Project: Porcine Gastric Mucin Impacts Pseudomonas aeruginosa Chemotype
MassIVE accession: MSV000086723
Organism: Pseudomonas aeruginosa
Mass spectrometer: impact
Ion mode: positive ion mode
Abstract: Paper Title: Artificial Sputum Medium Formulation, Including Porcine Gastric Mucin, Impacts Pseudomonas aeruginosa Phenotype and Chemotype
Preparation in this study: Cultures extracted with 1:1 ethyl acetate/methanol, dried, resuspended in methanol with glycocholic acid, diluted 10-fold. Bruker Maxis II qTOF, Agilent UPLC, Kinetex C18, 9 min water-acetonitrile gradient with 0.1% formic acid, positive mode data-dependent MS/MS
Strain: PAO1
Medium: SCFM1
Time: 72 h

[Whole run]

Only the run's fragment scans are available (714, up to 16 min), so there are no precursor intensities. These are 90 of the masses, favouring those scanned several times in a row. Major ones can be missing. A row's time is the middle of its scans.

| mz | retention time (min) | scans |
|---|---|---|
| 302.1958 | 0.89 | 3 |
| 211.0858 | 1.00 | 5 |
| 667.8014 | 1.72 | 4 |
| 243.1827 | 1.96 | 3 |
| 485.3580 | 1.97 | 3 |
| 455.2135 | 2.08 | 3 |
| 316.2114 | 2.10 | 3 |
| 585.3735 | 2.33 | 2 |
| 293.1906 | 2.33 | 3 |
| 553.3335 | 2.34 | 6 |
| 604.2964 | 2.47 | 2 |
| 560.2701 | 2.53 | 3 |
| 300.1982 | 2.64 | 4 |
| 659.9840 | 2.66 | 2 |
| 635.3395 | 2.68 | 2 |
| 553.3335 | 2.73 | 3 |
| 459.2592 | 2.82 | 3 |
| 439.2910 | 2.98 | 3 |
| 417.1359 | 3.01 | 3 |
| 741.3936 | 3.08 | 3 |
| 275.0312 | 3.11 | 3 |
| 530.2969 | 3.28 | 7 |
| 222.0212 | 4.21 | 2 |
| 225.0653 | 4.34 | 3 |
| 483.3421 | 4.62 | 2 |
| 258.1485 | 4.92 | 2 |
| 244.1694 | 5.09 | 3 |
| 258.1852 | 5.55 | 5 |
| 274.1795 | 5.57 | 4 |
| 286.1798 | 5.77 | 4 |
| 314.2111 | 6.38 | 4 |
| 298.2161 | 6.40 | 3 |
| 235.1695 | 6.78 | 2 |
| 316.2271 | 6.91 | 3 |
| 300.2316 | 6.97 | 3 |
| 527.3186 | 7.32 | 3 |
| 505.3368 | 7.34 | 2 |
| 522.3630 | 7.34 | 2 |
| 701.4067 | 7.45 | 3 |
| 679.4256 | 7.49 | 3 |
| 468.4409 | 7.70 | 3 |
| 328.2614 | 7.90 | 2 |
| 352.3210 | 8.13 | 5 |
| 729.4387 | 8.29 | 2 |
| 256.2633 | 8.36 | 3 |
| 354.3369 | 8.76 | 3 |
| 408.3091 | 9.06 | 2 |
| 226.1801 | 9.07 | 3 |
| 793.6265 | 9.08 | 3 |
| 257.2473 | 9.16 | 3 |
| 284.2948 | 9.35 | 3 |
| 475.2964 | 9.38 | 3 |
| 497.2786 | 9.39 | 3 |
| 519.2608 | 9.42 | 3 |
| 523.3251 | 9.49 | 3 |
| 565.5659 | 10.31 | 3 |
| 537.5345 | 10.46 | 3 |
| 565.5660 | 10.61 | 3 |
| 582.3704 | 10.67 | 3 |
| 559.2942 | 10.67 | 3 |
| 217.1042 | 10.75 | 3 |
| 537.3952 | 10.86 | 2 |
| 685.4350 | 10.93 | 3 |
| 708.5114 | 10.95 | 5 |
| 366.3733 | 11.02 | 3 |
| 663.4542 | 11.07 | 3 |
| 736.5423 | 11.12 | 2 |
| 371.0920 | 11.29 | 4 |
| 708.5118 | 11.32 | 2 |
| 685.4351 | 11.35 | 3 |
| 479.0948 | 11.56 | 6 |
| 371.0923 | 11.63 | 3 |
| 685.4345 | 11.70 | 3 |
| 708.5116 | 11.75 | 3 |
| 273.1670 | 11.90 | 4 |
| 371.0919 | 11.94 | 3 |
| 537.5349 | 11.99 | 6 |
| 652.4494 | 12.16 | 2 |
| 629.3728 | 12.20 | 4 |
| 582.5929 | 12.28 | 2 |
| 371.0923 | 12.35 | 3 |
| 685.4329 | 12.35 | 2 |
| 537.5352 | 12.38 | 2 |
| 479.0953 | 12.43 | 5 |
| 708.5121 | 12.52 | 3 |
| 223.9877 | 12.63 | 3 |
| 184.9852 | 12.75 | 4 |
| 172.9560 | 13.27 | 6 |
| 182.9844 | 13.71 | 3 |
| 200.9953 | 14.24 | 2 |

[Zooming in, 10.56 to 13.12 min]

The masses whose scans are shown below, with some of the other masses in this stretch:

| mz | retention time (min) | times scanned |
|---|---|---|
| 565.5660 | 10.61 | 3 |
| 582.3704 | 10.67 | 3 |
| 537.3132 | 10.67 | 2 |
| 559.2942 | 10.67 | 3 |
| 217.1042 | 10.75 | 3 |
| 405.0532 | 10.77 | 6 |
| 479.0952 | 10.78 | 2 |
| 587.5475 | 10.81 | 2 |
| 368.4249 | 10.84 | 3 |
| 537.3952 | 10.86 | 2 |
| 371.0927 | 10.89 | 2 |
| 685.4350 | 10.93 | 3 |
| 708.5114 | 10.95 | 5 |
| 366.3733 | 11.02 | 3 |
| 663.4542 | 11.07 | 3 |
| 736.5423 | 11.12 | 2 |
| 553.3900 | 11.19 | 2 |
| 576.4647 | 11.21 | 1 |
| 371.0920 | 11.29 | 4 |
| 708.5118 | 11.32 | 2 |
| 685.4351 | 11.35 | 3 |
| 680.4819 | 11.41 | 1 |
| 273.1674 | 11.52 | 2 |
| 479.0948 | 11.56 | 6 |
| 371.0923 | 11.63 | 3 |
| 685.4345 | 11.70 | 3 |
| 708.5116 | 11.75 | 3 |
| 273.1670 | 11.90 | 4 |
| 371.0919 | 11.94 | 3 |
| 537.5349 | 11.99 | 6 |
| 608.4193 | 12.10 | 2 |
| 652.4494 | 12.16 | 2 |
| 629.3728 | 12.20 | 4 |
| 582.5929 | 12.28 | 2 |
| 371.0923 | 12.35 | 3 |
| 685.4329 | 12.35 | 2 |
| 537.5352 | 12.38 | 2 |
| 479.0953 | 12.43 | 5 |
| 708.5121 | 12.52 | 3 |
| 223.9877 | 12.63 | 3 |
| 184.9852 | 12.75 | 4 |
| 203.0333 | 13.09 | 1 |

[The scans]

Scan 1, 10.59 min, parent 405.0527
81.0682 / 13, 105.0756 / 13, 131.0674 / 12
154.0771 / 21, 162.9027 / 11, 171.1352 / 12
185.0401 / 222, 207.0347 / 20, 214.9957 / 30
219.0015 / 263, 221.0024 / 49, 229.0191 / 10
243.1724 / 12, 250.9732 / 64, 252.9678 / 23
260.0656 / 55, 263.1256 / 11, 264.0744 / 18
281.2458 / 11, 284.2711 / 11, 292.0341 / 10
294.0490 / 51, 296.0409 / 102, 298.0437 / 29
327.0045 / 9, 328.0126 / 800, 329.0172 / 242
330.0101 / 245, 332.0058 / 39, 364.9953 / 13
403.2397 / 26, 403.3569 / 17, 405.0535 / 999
C24H18ClS2+; most likely C24H18ClS2 as [M]+. No structure assigned.
Peak assignments:
- 405.0535 C24H18ClS2+ (precursor)
- 328.0126 C18H13ClS2+•
- 296.0409 C18H13ClS+•
- 250.9732 C12H8ClS2+
- 219.0015 C12H8ClS+
- 185.0401 C12H9S+
Structure candidates for C24H18ClS2 [M]+, most likely first:
- 0.18 Clc1ccc(Sc2ccc([S+](c3ccccc3)c3ccccc3)cc2)cc1 (in silico)
- 0.08 (4-chlorophenyl)-phenyl-(4-phenylsulfanylphenyl)sulfanium, Clc1ccc([S+](c2ccccc2)c2ccc(Sc3ccccc3)cc2)cc1
- 0.74 not listed

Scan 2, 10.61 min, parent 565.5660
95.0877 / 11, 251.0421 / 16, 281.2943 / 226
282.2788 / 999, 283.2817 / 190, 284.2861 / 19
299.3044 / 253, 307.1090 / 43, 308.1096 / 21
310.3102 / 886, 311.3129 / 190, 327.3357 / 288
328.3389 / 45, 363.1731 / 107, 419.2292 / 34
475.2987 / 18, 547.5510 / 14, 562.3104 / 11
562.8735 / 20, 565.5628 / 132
Likely N-[2-(hexadecanoylamino)ethyl]octadecanamide, CCCCCCCCCCCCCCCCCC(=O)NCCNC(=O)CCCCCCCCCCCCCCC or a close isomer (C36H72N2O2, [M+H]+).
Peak assignments:
- 565.5628 C36H73N2O2+ (precursor)
- 327.3357 C20H43N2O+
- 310.3102 C20H40NO+
- 299.3044 C18H39N2O+
- 282.2788 C18H36NO+
- 281.2943 C18H37N2+

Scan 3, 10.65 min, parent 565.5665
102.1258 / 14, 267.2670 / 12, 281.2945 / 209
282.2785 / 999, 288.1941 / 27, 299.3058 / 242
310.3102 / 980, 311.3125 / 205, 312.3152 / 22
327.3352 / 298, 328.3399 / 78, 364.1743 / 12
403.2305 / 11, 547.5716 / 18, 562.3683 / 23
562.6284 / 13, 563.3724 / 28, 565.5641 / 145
Likely N-[2-(hexadecanoylamino)ethyl]octadecanamide, CCCCCCCCCCCCCCCCCC(=O)NCCNC(=O)CCCCCCCCCCCCCCC or a close isomer (C36H72N2O2, [M+H]+).
Peak assignments:
- 565.5641 C36H73N2O2+ (precursor)
- 327.3352 C20H43N2O+
- 310.3102 C20H40NO+
- 299.3058 C18H39N2O+
- 282.2785 C18H36NO+
- 281.2945 C18H37N2+

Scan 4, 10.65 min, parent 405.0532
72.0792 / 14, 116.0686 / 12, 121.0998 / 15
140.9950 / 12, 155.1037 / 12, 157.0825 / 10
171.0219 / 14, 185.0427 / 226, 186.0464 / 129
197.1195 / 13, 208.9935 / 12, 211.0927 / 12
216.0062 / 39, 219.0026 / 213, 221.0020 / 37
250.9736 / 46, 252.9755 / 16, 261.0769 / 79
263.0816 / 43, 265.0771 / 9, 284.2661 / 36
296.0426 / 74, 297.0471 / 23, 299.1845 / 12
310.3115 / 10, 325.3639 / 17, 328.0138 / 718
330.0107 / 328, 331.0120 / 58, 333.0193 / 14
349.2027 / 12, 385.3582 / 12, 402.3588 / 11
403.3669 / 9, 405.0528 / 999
C24H18ClS2+; most likely C24H18ClS2 as [M]+. No structure assigned.
Peak assignments:
- 405.0528 C24H18ClS2+ (precursor)
- 328.0138 C18H13ClS2+•
- 296.0426 C18H13ClS+•
- 250.9736 C12H8ClS2+
- 219.0026 C12H8ClS+
Structure candidates for C24H18ClS2 [M]+, most likely first:
- 0.18 Clc1ccc(Sc2ccc([S+](c3ccccc3)c3ccccc3)cc2)cc1 (in silico)
- 0.08 (4-chlorophenyl)-phenyl-(4-phenylsulfanylphenyl)sulfanium, Clc1ccc([S+](c2ccccc2)c2ccc(Sc3ccccc3)cc2)cc1
- 0.74 not listed

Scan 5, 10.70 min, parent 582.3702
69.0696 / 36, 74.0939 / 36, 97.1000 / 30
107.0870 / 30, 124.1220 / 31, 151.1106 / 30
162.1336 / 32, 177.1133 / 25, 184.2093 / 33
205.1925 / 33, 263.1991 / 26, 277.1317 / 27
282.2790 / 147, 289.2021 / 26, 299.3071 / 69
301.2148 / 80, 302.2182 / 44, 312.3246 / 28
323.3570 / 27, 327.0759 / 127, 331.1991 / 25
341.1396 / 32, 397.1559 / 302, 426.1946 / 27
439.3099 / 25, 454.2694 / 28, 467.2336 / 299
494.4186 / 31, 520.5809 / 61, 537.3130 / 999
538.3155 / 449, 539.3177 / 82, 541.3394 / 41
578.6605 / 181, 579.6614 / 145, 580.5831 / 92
Neutral losses: C2H7N to 537.3130. Formula candidates: C35H53NO4P+ 0.13.

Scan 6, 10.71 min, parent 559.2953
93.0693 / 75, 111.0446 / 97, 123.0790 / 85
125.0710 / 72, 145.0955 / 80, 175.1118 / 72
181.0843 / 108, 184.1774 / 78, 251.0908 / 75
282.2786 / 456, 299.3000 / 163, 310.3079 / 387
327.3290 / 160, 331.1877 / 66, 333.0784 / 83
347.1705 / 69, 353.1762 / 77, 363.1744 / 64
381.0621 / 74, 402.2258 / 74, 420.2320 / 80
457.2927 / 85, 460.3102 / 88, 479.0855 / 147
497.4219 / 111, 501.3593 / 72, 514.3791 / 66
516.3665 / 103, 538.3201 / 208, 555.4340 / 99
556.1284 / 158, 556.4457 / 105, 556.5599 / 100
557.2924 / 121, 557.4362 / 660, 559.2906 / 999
Low-mass fragments fit 145.0955 C6H13N2O2+, 125.0710 C6H9N2O+, 111.0446 C6H7O2+, 93.0693 C7H9+.

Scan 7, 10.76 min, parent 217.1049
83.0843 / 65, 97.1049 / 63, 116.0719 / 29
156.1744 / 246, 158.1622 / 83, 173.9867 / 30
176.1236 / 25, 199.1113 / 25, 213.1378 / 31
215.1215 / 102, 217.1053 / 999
Low-mass fragments fit 83.0843 C6H11+.

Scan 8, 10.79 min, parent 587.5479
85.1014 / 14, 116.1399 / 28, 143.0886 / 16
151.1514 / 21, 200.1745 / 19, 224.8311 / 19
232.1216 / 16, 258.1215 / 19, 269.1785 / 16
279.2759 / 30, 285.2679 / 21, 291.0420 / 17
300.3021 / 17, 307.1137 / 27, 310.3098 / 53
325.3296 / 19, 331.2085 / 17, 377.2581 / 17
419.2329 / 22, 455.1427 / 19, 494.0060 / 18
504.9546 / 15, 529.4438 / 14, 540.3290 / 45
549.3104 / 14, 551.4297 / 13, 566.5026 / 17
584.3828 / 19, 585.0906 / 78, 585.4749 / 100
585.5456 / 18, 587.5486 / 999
Ion formula probably C36H72N2NaO2+. Another ion of the same compound would help confirm this.

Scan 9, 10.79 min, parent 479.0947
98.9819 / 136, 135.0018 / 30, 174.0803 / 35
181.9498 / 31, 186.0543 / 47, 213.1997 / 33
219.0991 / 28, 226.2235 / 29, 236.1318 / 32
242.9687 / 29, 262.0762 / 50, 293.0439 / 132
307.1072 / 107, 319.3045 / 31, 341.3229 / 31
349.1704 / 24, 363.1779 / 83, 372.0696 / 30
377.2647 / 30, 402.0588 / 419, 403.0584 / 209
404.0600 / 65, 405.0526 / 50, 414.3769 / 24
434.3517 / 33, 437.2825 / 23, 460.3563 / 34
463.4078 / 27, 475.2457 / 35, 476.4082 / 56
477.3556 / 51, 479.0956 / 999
The ion is C30H23S3+. A better scan would help confirm this.

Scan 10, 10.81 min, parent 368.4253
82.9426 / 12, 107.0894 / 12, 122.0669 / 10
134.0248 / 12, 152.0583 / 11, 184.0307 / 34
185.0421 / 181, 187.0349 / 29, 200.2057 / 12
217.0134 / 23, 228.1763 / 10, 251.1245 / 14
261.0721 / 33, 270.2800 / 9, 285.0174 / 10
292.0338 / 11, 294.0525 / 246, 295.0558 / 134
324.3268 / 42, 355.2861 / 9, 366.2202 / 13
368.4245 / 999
Ion formula probably C25H54N+. A better scan would help confirm this.

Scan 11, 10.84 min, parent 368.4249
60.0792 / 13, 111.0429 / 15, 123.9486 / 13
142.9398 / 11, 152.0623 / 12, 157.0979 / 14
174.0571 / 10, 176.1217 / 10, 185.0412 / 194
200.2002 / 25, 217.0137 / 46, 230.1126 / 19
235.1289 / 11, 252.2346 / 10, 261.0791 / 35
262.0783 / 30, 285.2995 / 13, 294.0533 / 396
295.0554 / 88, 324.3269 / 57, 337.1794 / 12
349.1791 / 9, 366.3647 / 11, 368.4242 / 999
Ion formula probably C25H54N+. A better scan would help confirm this.

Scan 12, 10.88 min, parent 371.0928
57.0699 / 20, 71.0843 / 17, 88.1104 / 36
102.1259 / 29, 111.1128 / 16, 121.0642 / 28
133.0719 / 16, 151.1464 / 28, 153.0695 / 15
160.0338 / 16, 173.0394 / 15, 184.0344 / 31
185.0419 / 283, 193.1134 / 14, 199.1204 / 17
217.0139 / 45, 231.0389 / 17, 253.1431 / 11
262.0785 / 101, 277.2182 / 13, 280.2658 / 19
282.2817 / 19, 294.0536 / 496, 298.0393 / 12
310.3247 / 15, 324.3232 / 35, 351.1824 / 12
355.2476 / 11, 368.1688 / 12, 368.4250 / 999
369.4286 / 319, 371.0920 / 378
Ion formula probably C24H19S2+. Much of the strong signal is not assigned to this ion.

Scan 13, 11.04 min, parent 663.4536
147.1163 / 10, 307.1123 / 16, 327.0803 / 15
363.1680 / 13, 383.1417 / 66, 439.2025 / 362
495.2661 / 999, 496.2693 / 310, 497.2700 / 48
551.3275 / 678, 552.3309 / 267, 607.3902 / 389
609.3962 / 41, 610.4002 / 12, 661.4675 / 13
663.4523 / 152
Putatively Tris(2,4-di-tert-butylphenyl)phosphate (C42H63O4P, [M+H]+): CC(C)(C)c1ccc(OP(=O)(Oc2ccc(C(C)(C)C)cc2C(C)(C)C)Oc2ccc(C(C)(C)C)cc2C(C)(C)C)c(C(C)(C)C)c1.
Peak assignments:
- 663.4523 C42H64O4P+ (precursor)
- 607.3902 C38H56O4P+
- 551.3275 C34H48O4P+
- 495.2661 C30H40O4P+
- 439.2025 C26H32O4P+
- 383.1417 C22H24O4P+

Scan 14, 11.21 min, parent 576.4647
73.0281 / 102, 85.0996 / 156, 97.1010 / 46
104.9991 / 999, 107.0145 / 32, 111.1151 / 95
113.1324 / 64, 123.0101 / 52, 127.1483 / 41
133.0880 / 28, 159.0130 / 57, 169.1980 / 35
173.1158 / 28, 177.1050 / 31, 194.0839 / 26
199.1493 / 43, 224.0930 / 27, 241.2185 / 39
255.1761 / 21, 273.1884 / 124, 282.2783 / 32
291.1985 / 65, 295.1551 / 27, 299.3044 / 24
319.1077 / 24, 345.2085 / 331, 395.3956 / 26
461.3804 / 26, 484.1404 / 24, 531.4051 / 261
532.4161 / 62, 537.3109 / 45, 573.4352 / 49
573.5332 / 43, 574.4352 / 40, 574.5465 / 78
C32H66NO5S+; most likely C32H62O5S as [M+NH4]+. No structure assigned.
Peak assignments:
- 531.4051 C30H59O5S+
- 291.1985 C15H31O3S+
- 273.1884 C15H29O2S+
- 199.1493 C12H23S+
- 127.1483 C9H19+
- 123.0101 C3H7O3S+
- 113.1324 C8H17+
- 104.9991 C3H5O2S+
- 97.1010 C7H13+
- 73.0281 C3H5O2+

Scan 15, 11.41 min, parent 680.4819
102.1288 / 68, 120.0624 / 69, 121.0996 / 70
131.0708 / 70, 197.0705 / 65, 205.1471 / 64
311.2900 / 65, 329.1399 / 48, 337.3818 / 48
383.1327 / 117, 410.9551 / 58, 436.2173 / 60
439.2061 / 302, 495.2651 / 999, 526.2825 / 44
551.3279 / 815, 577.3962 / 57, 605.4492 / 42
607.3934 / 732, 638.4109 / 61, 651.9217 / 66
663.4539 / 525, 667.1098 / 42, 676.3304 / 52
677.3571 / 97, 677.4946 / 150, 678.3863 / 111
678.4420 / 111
Likely Tris(2,4-di-tert-butylphenyl)phosphate, CC(C)(C)c1ccc(OP(=O)(Oc2ccc(C(C)(C)C)cc2C(C)(C)C)Oc2ccc(C(C)(C)C)cc2C(C)(C)C)c(C(C)(C)C)c1 (C42H63O4P, [M+NH4]+). Likely class: Organic phosphoric acids and derivatives.
Peak assignments:
- 663.4539 C42H64O4P+
- 551.3279 C34H48O4P+
- 495.2651 C30H40O4P+
- 337.3818 C24H49+
- 121.0996 C9H13+
Structure candidates for C42H63O4P [M+NH4]+, most likely first:
- 0.79 Tris(2,4-di-tert-butylphenyl)phosphate, CC(C)(C)c1ccc(OP(=O)(Oc2ccc(C(C)(C)C)cc2C(C)(C)C)Oc2ccc(C(C)(C)C)cc2C(C)(C)C)c(C(C)(C)C)c1
- 0.21 not listed

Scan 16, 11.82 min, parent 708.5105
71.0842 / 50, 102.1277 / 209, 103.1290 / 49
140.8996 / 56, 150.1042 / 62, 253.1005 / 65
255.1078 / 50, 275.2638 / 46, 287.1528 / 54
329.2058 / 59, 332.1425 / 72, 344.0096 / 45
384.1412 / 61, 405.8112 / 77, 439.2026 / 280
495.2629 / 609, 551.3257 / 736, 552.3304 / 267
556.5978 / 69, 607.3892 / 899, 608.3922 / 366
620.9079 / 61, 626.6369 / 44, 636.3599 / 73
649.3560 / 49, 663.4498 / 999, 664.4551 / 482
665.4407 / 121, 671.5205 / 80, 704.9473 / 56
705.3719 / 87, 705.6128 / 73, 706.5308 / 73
Neutral losses: C2H7N to 663.4498. Low-mass fragments fit 102.1277 C6H16N+.

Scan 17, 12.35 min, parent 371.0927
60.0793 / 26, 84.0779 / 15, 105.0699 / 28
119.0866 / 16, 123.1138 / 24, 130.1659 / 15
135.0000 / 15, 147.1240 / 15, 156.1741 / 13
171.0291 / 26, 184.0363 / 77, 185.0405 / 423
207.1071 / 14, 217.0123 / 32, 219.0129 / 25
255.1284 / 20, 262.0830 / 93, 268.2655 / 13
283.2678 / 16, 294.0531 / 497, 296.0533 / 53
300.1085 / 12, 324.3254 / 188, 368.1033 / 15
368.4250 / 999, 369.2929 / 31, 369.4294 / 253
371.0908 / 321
Ion formula probably C24H19S2+. Much of the strong signal is not assigned to this ion.

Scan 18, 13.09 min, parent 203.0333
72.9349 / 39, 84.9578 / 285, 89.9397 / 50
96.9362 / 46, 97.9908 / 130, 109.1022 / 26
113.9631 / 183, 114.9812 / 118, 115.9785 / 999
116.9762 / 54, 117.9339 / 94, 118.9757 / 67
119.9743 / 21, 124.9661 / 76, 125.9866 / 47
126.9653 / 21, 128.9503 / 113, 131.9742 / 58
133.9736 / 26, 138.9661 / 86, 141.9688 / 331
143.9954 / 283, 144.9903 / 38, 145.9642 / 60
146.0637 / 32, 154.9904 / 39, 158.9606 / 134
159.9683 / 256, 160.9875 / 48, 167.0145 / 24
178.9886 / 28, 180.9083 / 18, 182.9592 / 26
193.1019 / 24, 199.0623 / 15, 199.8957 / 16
Reads as inorganic or metal-containing ion.

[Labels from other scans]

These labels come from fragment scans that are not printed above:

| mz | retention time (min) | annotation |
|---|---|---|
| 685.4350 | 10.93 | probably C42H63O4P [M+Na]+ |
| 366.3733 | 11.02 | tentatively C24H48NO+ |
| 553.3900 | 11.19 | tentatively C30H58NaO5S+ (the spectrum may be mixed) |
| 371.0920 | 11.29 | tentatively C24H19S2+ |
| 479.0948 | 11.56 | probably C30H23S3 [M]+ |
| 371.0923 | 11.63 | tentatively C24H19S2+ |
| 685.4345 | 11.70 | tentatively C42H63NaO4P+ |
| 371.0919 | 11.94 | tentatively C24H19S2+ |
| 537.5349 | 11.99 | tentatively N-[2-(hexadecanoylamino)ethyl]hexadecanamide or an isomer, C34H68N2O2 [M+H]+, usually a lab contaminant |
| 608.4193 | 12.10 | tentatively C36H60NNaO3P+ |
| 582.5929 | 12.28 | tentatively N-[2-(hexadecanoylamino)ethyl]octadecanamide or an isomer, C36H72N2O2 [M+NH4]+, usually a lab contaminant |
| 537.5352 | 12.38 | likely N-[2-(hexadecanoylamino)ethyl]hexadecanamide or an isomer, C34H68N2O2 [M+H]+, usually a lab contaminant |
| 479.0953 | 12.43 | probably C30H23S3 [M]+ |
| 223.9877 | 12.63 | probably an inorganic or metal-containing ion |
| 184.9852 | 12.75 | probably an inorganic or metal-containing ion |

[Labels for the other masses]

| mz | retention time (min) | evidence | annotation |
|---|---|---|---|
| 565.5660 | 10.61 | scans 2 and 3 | likely N-[2-(hexadecanoylamino)ethyl]octadecanamide or an isomer, C36H72N2O2 [M+H]+, usually a lab contaminant |
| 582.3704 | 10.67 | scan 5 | unknown |
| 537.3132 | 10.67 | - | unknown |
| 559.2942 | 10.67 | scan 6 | unknown |
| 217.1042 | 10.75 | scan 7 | unknown |
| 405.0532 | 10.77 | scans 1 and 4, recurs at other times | probably C24H18ClS2 [M]+ (perhaps background, or a peak's tail) |
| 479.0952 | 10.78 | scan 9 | probably C30H23S3+ |
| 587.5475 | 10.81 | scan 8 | tentatively C36H72N2NaO2+ |
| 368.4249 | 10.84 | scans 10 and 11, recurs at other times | tentatively C25H54N+ (perhaps background, or a peak's tail) |
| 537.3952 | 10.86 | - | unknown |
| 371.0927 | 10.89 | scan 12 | tentatively C24H19S2+ (the spectrum may be mixed) |
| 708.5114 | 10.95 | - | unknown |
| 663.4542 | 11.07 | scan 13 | putatively Tris(2,4-di-tert-butylphenyl)phosphate, C42H63O4P [M+H]+, usually a lab contaminant |
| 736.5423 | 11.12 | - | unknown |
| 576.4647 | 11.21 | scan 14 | probably C32H62O5S [M+NH4]+ |
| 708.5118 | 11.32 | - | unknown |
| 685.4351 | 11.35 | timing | probably [M+Na]+ of the molecule that gives 680.4819 (likely Tris(2,4-di-tert-butylphenyl)phosphate), usually a lab contaminant |
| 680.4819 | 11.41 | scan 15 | likely Tris(2,4-di-tert-butylphenyl)phosphate, C42H63O4P [M+NH4]+, usually a lab contaminant |
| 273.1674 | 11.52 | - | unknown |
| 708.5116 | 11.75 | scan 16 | unknown |
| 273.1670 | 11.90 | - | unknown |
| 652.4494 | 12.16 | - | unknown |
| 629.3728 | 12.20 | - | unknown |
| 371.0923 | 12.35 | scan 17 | tentatively C24H19S2+ (the spectrum may be mixed) |
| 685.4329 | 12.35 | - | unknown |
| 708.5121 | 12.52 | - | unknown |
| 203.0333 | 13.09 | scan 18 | probably an inorganic or metal-containing ion |

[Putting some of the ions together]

- At 11.41 min, 2 masses probably come from one molecule, likely Tris(2,4-di-tert-butylphenyl)phosphate (C42H63O4P), usually a lab contaminant: 680.4819 [M+NH4]+ and 685.4351 [M+Na]+.